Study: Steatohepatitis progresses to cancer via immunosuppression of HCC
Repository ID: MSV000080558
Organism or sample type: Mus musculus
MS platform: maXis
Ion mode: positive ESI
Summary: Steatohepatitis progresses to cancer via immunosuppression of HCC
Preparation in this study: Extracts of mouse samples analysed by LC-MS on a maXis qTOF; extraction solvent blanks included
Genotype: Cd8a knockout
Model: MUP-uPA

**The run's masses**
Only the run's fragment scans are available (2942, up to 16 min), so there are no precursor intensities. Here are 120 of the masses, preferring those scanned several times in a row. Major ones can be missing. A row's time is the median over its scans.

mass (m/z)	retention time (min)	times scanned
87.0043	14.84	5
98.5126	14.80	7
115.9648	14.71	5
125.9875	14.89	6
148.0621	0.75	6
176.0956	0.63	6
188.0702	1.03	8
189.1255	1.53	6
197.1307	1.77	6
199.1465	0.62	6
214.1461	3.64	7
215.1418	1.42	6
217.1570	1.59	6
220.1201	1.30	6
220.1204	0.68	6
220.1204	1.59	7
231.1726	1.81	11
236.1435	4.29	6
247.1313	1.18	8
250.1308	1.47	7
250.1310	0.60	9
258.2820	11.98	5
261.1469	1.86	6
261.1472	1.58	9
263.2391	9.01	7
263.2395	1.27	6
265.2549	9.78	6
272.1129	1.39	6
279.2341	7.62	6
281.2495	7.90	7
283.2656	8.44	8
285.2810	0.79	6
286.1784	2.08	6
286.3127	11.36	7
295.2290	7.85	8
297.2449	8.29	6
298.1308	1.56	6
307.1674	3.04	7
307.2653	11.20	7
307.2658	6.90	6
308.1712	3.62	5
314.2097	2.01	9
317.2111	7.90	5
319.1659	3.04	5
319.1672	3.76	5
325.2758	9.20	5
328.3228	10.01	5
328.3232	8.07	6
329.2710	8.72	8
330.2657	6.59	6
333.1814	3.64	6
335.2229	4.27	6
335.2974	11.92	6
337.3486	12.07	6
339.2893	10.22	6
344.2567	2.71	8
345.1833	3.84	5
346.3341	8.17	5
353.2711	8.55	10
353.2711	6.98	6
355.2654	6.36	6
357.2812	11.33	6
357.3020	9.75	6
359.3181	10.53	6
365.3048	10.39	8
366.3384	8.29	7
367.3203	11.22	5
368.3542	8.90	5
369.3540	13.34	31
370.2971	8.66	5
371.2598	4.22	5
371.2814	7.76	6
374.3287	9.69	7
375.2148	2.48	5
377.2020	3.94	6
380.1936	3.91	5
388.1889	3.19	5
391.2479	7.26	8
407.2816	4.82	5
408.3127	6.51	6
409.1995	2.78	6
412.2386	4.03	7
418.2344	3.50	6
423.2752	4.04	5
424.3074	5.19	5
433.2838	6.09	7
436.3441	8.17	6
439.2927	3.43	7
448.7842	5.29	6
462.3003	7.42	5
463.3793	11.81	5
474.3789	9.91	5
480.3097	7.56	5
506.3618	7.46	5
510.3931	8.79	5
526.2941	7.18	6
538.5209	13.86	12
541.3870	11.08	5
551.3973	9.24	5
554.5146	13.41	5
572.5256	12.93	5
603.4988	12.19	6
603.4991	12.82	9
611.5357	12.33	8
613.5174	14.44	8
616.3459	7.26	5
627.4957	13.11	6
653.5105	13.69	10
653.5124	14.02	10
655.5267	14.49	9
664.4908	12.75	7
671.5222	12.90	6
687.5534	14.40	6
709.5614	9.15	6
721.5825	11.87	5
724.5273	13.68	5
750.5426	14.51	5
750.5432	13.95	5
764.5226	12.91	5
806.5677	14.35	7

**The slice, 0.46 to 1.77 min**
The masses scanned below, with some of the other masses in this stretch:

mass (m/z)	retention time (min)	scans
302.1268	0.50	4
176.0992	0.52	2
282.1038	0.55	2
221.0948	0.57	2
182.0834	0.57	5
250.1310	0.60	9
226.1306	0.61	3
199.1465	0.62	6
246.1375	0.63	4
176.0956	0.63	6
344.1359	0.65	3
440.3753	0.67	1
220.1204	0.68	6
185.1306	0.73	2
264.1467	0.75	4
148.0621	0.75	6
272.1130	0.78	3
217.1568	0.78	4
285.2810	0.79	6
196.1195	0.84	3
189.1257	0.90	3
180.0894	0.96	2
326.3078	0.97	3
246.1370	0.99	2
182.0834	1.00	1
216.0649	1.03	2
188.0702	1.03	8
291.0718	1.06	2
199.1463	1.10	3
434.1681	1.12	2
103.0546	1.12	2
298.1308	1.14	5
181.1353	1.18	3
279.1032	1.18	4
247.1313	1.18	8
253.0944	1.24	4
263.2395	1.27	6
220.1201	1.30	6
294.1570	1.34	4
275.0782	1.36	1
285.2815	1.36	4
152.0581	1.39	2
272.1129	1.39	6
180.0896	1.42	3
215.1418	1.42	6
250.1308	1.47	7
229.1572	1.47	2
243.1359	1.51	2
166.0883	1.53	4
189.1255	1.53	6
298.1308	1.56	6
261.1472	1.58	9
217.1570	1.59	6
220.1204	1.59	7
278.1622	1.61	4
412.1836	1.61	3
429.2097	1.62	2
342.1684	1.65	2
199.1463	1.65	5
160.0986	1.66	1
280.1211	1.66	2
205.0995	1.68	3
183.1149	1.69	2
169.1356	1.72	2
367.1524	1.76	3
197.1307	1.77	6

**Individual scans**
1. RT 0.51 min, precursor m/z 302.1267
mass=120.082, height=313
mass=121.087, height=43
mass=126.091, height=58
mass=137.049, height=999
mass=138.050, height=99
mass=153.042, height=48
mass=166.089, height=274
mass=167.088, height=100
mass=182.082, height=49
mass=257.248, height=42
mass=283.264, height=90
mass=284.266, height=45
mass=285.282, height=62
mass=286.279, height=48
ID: Best ion formula, uncertain: C14H16N5O3+. This scan alone may not settle the call. (p = 0.75).
Fragment ions:
- 120.082 = C8H10N+
- 126.091 = C7H12NO+
- 153.042 = C5H5N4O2+
- 182.082 = C9H12NO3+

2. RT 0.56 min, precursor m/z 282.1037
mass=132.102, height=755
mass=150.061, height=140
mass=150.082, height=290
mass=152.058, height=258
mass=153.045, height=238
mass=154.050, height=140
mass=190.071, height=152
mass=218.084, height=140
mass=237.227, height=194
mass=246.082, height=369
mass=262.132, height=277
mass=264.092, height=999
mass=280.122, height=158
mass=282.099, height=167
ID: Neutral losses: H2O to 264.092, 2 H2O to 246.082, C5H8O4 to 150.061.

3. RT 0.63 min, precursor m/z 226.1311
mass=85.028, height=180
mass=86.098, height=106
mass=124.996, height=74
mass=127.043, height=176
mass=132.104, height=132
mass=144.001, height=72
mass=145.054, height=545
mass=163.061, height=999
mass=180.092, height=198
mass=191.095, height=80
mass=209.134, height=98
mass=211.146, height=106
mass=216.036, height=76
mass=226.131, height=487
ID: [M+NH4]+ of C8H16O6; a weak lead is Eleutheroside C, CCOC1OC(CO)C(O)C(O)C1O or something close to it. This scan alone may not settle the call. (p = 0.61).
Fragment ions:
- 85.028 = C4H5O2+
- 163.061 = C6H11O5+
- 191.095 = C8H15O5+ (H2O + NH3 lost)
- 226.131 = precursor

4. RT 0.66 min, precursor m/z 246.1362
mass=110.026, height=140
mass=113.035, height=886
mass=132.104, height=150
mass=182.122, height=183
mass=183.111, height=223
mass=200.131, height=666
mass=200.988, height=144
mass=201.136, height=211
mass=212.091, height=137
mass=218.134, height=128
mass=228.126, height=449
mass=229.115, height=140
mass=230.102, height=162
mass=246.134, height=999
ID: Best ion formula, uncertain: C11H20NO5+. This scan alone may not settle the call.

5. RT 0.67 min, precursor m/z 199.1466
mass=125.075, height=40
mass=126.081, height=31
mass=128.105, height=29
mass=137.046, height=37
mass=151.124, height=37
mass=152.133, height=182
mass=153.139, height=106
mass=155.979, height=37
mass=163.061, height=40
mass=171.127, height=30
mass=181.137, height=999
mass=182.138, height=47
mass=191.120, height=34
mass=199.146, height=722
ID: Best ion formula, uncertain: C10H19N2O2+. (p = 0.85).
Fragment ions:
- 153.139 = C9H17N2+ (CH2O2 lost)
- 181.137 = C10H17N2O+ (H2O lost)
- 199.146 = precursor

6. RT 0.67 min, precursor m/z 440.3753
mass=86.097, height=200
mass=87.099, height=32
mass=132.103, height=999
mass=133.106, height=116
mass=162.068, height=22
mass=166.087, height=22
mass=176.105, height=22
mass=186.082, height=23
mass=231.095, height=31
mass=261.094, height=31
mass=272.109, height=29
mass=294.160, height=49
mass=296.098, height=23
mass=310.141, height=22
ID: Best ion formula, uncertain: C26H50NO4+. (p = 0.78).
Fragment ions:
- 86.097 = C5H12N+
- 132.103 = C6H14NO2+

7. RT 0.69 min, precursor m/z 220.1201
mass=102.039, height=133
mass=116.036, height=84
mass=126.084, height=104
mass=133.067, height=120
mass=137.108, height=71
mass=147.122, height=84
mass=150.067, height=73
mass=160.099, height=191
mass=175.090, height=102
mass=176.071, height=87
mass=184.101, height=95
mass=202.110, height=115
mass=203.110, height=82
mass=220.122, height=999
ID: Best ion formula, uncertain: C9H18NO5+. This scan alone may not settle the call.

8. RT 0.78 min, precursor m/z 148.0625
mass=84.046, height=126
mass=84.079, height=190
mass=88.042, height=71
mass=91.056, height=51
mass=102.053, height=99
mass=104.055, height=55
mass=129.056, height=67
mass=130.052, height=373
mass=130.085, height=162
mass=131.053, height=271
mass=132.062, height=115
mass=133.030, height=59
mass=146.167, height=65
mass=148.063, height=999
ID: Ion formula C5H10NO4+; adduct and structure open. This scan alone may not settle the call.

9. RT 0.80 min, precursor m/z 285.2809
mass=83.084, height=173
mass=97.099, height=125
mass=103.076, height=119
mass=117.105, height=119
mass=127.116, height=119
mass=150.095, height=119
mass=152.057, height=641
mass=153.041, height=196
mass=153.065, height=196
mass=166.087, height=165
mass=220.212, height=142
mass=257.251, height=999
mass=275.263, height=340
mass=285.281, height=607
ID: [M+H]+ of C18H36O2; a weak lead is ethyl hexadecanoate, CCCCCCCCCCCCCCCC(=O)OCC or something close to it.

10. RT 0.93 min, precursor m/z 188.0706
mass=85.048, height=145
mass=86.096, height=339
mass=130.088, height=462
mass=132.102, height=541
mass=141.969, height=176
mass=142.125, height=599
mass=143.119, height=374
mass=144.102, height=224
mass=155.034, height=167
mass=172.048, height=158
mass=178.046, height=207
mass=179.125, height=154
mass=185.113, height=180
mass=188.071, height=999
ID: Unassigned.

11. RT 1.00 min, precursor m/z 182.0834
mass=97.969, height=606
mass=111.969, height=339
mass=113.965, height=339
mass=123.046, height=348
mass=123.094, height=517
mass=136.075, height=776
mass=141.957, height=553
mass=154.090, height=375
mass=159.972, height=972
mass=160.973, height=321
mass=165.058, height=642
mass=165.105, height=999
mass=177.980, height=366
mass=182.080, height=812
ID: Best ion formula, uncertain: C9H12NO3+. This scan alone may not settle the call.

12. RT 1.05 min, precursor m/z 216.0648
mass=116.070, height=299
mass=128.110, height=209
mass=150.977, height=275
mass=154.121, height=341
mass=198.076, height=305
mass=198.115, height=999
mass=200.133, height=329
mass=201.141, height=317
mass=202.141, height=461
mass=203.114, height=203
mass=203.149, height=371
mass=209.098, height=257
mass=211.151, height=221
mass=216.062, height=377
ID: No confident match or formula.

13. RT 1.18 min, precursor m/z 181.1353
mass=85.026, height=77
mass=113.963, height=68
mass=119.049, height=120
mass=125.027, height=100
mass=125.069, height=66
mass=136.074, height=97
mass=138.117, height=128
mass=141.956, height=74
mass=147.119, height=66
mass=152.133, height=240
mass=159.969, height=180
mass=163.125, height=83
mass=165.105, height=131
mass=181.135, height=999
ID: Best ion formula, uncertain: C10H17N2O+. Another ion of the same compound would help confirm this.

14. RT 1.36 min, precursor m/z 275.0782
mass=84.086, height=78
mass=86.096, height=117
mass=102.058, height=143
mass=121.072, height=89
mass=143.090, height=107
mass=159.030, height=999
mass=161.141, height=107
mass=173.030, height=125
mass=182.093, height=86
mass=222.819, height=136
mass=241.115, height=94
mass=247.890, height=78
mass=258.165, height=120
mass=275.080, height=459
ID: C10H12N4NaO4+; most likely C10H12N4O4 as [M+Na]+. No structure assigned. Another ion of the same compound would help confirm this. (p = 0.89).
Fragment ions:
- 182.093 = C8H12N3O2+ (C2NNaO2 lost)

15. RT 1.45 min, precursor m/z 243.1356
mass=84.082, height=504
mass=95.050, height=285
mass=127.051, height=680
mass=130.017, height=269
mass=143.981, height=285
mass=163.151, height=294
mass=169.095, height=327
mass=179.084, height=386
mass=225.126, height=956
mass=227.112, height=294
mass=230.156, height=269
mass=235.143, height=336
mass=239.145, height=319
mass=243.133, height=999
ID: Best ion formula, uncertain: C11H19N2O4+. This scan alone may not settle the call.

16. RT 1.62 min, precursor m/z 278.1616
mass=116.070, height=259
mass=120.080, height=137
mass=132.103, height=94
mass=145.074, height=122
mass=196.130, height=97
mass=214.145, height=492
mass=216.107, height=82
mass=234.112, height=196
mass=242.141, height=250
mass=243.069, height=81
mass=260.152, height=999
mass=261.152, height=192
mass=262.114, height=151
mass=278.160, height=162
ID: C12H24NO6+; most likely C12H23NO6 as [M+H]+. No structure assigned. This scan alone may not settle the call. (p = 0.92).
Fragment ions:
- 116.070 = C5H10NO2+
- 120.080 = C8H10N+
- 132.103 = C6H14NO2+
- 214.145 = C11H20NO3+ (CH2O2 + H2O lost)
- 242.141 = C12H20NO4+ (2 H2O lost)
- 260.152 = C12H22NO5+ (H2O lost)
- 278.160 = precursor

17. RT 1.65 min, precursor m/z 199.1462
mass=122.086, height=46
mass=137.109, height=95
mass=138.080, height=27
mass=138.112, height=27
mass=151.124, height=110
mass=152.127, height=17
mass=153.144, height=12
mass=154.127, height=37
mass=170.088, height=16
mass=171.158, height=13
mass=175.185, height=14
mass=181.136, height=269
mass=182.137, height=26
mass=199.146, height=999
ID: Best ion formula, uncertain: C10H19N2O2+. (p = 0.78).
Fragment ions:
- 137.109 = C8H13N2+ (C2H6O2 lost)
- 151.124 = C9H15N2+ (CH4O2 lost)
- 181.136 = C10H17N2O+ (H2O lost)
- 199.146 = precursor

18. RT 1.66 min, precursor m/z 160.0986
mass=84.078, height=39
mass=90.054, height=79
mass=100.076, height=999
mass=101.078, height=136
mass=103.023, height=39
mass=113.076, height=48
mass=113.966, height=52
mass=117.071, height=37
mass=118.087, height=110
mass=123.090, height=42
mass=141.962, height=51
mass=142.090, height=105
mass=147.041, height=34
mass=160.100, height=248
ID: C7H14NO3+; most likely C7H13NO3 as [M+H]+. No structure assigned. This scan alone may not settle the call. (p = 0.79).
Structure candidates for C7H13NO3 [M+H]+, most likely first:
- C2:0 N-Acyl 5-aminovaleric acid, CC(=O)NCCCCC(=O)O 0.35
- something else 0.65
Fragment ions:
- 90.054 = C3H8NO2+ (C4H6O lost)
- 100.076 = C5H10NO+ (C2H4O2 lost)
- 118.087 = C5H12NO2+ (C2H2O lost)

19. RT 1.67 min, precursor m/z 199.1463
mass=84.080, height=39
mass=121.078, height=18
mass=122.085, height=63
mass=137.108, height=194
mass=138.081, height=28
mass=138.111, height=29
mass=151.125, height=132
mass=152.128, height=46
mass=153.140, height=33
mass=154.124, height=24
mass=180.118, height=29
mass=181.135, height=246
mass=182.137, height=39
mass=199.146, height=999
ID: Best ion formula, uncertain: C10H19N2O2+. (p = 0.78).
Fragment ions:
- 84.080 = C5H10N+
- 121.078 = C7H9N2+
- 137.108 = C8H13N2+ (C2H6O2 lost)
- 151.125 = C9H15N2+ (CH4O2 lost)
- 153.140 = C9H17N2+ (CH2O2 lost)
- 154.124 = C9H16NO+ (CH3NO lost)
- 181.135 = C10H17N2O+ (H2O lost)
- 199.146 = precursor

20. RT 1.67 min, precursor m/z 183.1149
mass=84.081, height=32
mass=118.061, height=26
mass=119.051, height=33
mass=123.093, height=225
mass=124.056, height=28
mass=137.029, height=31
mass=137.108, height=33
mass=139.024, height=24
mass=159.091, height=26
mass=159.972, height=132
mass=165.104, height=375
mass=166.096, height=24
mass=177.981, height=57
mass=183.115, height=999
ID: Neutral losses: H2O to 165.104, C2H4O2 to 123.093. Small ions: 84.081 C5H10N+.

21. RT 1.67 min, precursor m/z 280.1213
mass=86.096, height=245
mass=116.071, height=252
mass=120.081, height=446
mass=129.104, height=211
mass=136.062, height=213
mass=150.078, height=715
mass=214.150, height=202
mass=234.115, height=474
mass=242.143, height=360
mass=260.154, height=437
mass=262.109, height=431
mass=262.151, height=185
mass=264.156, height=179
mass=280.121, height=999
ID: Best ion formula, uncertain: C14H18NO5+. This scan alone may not settle the call.

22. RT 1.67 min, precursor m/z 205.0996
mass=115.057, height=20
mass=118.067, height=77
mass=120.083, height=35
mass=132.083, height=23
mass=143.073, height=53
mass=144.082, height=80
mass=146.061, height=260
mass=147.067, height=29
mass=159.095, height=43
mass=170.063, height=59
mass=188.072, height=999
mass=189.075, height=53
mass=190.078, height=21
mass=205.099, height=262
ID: [M+H]+ of C11H12N2O2, probably Tryptophan, NC(Cc1c[nH]c2ccccc12)C(=O)O. (p = 0.82).
Structure candidates for C11H12N2O2 [M+H]+, most likely first:
- Tryptophan, NC(Cc1c[nH]c2ccccc12)C(=O)O 0.82
- something else 0.18
Fragment ions:
- 118.067 = C8H8N+ (C3H5NO2 lost)
- 144.082 = C10H10N+ (CH3NO2 lost)
- 146.061 = C9H8NO+ (C2H5NO lost)
- 170.063 = C11H8NO+ (H2O + NH3 lost)
- 188.072 = C11H10NO2+ (NH3 lost)
- 205.099 = precursor

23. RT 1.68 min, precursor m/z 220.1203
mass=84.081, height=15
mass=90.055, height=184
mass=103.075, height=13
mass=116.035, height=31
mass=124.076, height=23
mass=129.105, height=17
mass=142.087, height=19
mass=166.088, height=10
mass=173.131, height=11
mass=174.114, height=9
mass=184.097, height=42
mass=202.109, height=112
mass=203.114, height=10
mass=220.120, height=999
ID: [M+H]+ of C9H17NO5, probably pantothenic acid, CC(C)(CO)C(O)C(=O)NCCC(=O)O. (p = 0.82).
Structure candidates for C9H17NO5 [M+H]+, most likely first:
- pantothenic acid, CC(C)(CO)C(O)C(=O)NCCC(=O)O 0.82
- something else 0.18
Fragment ions:
- 84.081 = C5H10N+
- 90.055 = C3H8NO2+
- 103.075 = C5H11O2+
- 116.035 = C4H6NO3+
- 124.076 = C7H10NO+
- 142.087 = C7H12NO2+ (C2H6O3 lost)
- 166.088 = C9H12NO2+ (3 H2O lost)
- 174.114 = C8H16NO3+ (CH2O2 lost)
- 184.097 = C9H14NO3+ (2 H2O lost)
- 202.109 = C9H16NO4+ (H2O lost)
- 220.120 = precursor

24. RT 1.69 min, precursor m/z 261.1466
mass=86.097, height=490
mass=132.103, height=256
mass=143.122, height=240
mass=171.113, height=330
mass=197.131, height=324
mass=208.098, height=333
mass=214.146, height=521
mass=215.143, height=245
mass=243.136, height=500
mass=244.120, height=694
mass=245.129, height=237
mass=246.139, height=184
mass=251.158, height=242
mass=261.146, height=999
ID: C11H21N2O5+; most likely C11H20N2O5 as [M+H]+. No structure assigned. (p = 0.75).
Structure candidates for C11H20N2O5 [M+H]+, most likely first:
- gamma-Glu-Ile, CCC(C)C(NC(=O)CCC(N)C(=O)O)C(=O)O 0.13
- 2-[[(4S)-4-amino-4-carboxybutanoyl]amino]hexanoic acid, CCCCC(NC(=O)CCC(N)C(=O)O)C(=O)O 0.12
- gamma-Glutamylleucine, CC(C)CC(NC(=O)CCC(N)C(=O)O)C(=O)O 0.08
- Glu-Leu, CC(C)CC(NC(=O)C(N)CCC(=O)O)C(=O)O 0.06
- something else 0.61
Fragment ions:
- 86.097 = C5H12N+
- 132.103 = C6H14NO2+
- 171.113 = C8H15N2O2+ (C3H6O3 lost)
- 197.131 = C10H17N2O2+ (CH2O2 + H2O lost)
- 208.098 = C11H14NO3+ (2 H2O + NH3 lost)
- 243.136 = C11H19N2O4+ (H2O lost)
- 244.120 = C11H18NO5+ (NH3 lost)
- 261.146 = precursor

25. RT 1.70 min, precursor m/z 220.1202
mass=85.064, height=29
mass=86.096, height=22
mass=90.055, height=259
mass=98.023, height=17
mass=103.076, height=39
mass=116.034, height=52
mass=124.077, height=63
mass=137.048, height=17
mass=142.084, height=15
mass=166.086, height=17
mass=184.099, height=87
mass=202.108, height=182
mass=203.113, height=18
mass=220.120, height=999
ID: [M+H]+ of C9H17NO5, probably pantothenic acid, CC(C)(CO)C(O)C(=O)NCCC(=O)O. (p = 0.83).
Structure candidates for C9H17NO5 [M+H]+, most likely first:
- pantothenic acid, CC(C)(CO)C(O)C(=O)NCCC(=O)O 0.83
- something else 0.17
Fragment ions:
- 85.064 = C5H9O+
- 86.096 = C5H12N+
- 90.055 = C3H8NO2+
- 98.023 = C4H4NO2+
- 103.076 = C5H11O2+
- 116.034 = C4H6NO3+
- 124.077 = C7H10NO+
- 166.086 = C9H12NO2+ (3 H2O lost)
- 184.099 = C9H14NO3+ (2 H2O lost)
- 202.108 = C9H16NO4+ (H2O lost)
- 220.120 = precursor

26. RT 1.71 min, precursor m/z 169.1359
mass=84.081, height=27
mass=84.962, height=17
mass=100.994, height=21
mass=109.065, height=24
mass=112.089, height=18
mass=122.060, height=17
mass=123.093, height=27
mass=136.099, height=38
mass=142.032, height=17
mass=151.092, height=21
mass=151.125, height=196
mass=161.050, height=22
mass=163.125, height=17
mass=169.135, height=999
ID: Best ion formula, uncertain: C9H17N2O+. Another ion of the same compound would help confirm this. (p = 0.51).
Fragment ions:
- 84.081 = C5H10N+ (C4H7NO lost)
- 109.065 = C7H9O+ (C2H8N2 lost)
- 123.093 = C7H11N2+ (C2H6O lost)
- 151.125 = C9H15N2+ (H2O lost)
- 169.135 = precursor

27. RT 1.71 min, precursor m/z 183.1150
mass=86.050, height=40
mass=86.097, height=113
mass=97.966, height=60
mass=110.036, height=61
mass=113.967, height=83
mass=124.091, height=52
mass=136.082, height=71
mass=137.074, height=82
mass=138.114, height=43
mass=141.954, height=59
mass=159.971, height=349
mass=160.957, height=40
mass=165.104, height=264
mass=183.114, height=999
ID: Best ion formula, uncertain: C9H15N2O2+. This scan alone may not settle the call.

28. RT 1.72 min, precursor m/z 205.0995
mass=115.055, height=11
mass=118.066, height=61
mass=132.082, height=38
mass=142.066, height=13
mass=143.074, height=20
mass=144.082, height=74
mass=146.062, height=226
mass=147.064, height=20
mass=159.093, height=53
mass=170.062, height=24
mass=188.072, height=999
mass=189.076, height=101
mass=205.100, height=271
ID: [M+H]+ of C11H12N2O2, probably Tryptophan, NC(Cc1c[nH]c2ccccc12)C(=O)O. (p = 0.84). Class: Indoles and derivatives.
Structure candidates for C11H12N2O2 [M+H]+, most likely first:
- Tryptophan, NC(Cc1c[nH]c2ccccc12)C(=O)O 0.84
- something else 0.16
Fragment ions:
- 118.066 = C8H8N+ (C3H5NO2 lost)
- 144.082 = C10H10N+ (CH3NO2 lost)
- 146.062 = C9H8NO+ (C2H5NO lost)
- 159.093 = C10H11N2+ tryptophan immonium
- 188.072 = C11H10NO2+ (NH3 lost)
- 205.100 = precursor

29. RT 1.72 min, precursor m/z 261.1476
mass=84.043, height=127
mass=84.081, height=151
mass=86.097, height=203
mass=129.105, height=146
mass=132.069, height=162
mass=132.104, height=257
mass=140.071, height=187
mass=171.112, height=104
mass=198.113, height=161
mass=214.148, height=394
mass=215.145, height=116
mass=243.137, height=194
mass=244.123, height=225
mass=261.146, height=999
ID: Ion formula C11H21N2O5+; adduct and structure open. (p = 0.91). Class: Carboxylic acids and derivatives. This scan alone may not settle the call.
Fragment ions:
- 84.043 = C4H6NO+
- 84.081 = C5H10N+
- 86.097 = C5H12N+
- 132.104 = C6H14NO2+
- 140.071 = C7H10NO2+
- 171.112 = C8H15N2O2+ (C3H6O3 lost)
- 198.113 = C10H16NO3+ (CH5NO2 lost)
- 243.137 = C11H19N2O4+ (H2O lost)
- 261.146 = precursor

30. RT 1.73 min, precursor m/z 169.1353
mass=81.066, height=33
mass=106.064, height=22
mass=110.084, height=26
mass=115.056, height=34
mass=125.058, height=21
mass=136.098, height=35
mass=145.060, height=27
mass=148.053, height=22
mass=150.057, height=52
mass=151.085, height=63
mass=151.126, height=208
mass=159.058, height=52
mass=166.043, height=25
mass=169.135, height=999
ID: Best ion formula, uncertain: C9H17N2O+. Another ion of the same compound would help confirm this.

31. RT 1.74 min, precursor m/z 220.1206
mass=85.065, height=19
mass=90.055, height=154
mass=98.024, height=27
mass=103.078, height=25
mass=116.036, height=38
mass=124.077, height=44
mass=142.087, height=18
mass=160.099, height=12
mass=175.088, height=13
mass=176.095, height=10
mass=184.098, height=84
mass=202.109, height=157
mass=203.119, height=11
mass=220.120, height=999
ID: [M+H]+ of C9H17NO5, probably pantothenic acid, CC(C)(CO)C(O)C(=O)NCCC(=O)O. (p = 0.82).
Structure candidates for C9H17NO5 [M+H]+, most likely first:
- pantothenic acid, CC(C)(CO)C(O)C(=O)NCCC(=O)O 0.82
- something else 0.18
Fragment ions:
- 85.065 = C5H9O+
- 90.055 = C3H8NO2+
- 98.024 = C4H4NO2+
- 103.078 = C5H11O2+
- 116.036 = C4H6NO3+
- 124.077 = C7H10NO+
- 142.087 = C7H12NO2+ (C2H6O3 lost)
- 160.099 = C7H14NO3+ (C2H4O2 lost)
- 184.098 = C9H14NO3+ (2 H2O lost)
- 202.109 = C9H16NO4+ (H2O lost)
- 220.120 = precursor

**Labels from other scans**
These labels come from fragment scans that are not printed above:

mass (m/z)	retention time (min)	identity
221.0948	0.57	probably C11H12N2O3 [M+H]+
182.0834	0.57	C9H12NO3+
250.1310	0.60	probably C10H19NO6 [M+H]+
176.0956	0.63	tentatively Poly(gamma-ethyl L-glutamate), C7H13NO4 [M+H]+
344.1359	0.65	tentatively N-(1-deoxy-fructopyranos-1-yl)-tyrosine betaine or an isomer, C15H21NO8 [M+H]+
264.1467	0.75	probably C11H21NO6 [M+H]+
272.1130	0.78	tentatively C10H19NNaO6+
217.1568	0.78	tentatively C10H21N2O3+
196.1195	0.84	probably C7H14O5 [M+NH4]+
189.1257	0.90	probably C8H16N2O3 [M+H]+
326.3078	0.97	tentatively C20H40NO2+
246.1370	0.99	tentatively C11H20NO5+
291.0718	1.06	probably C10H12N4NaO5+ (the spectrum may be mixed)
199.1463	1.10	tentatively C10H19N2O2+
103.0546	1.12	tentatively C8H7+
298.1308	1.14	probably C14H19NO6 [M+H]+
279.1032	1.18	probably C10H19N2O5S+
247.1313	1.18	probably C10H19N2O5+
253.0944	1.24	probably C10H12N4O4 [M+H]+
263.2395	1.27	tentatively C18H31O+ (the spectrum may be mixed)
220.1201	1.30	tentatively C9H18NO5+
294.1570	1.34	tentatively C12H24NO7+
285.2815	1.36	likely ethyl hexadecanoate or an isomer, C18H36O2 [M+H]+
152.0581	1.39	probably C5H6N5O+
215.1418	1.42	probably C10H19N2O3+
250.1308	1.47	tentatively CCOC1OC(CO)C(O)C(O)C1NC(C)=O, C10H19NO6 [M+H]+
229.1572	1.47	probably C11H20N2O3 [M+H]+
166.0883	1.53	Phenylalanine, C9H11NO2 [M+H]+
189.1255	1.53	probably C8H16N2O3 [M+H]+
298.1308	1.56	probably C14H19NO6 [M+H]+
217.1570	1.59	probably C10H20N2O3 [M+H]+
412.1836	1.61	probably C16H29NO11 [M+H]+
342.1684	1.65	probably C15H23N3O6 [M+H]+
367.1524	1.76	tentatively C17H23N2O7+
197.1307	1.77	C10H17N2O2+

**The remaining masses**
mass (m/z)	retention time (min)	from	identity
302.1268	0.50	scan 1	tentatively C14H16N5O3+
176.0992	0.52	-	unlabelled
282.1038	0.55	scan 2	unlabelled
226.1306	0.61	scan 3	tentatively Eleutheroside C or an isomer, C8H16O6 [M+NH4]+
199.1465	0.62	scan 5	tentatively C10H19N2O2+
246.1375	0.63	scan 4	tentatively C11H20NO5+
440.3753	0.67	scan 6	tentatively C26H50NO4+
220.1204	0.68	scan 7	tentatively C9H18NO5+
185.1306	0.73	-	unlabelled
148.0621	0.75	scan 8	probably C5H10NO4+
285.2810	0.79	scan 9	tentatively ethyl hexadecanoate or an isomer, C18H36O2 [M+H]+
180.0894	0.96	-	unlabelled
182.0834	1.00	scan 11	tentatively C9H12NO3+
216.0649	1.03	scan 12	unlabelled
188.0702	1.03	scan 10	unlabelled
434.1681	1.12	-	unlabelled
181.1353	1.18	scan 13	tentatively C10H17N2O+
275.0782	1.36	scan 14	probably C10H12N4O4 [M+Na]+
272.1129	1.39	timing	probably [M+Na]+ of the molecule that gives 250.1308 (tentatively CCOC1OC(CO)C(O)C(O)C1NC(C)=O)
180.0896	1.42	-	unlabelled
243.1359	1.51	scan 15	tentatively C11H19N2O4+
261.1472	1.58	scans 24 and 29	probably C11H20N2O5 [M+H]+
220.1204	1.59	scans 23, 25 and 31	likely pantothenic acid, C9H17NO5 [M+H]+
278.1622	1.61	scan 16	probably C12H23NO6 [M+H]+
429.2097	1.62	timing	probably [M+NH4]+ of the molecule that gives 412.1836 (C16H29NO11)
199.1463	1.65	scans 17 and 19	tentatively C10H19N2O2+
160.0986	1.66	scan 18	probably C7H13NO3 [M+H]+
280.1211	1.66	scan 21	tentatively C14H18NO5+
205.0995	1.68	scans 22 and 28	likely Tryptophan, C11H12N2O2 [M+H]+
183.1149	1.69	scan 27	tentatively C9H15N2O2+
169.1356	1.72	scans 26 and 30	tentatively C9H17N2O+

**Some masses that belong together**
- At 1.47 min, 2 masses probably come from one molecule, tentatively CCOC1OC(CO)C(O)C(O)C1NC(C)=O (C10H19NO6): 250.1308 [M+H]+ and 272.1129 [M+Na]+.
- At 1.61 min, 2 masses probably come from one molecule, C16H29NO11: 412.1836 [M+H]+ and 429.2097 [M+NH4]+.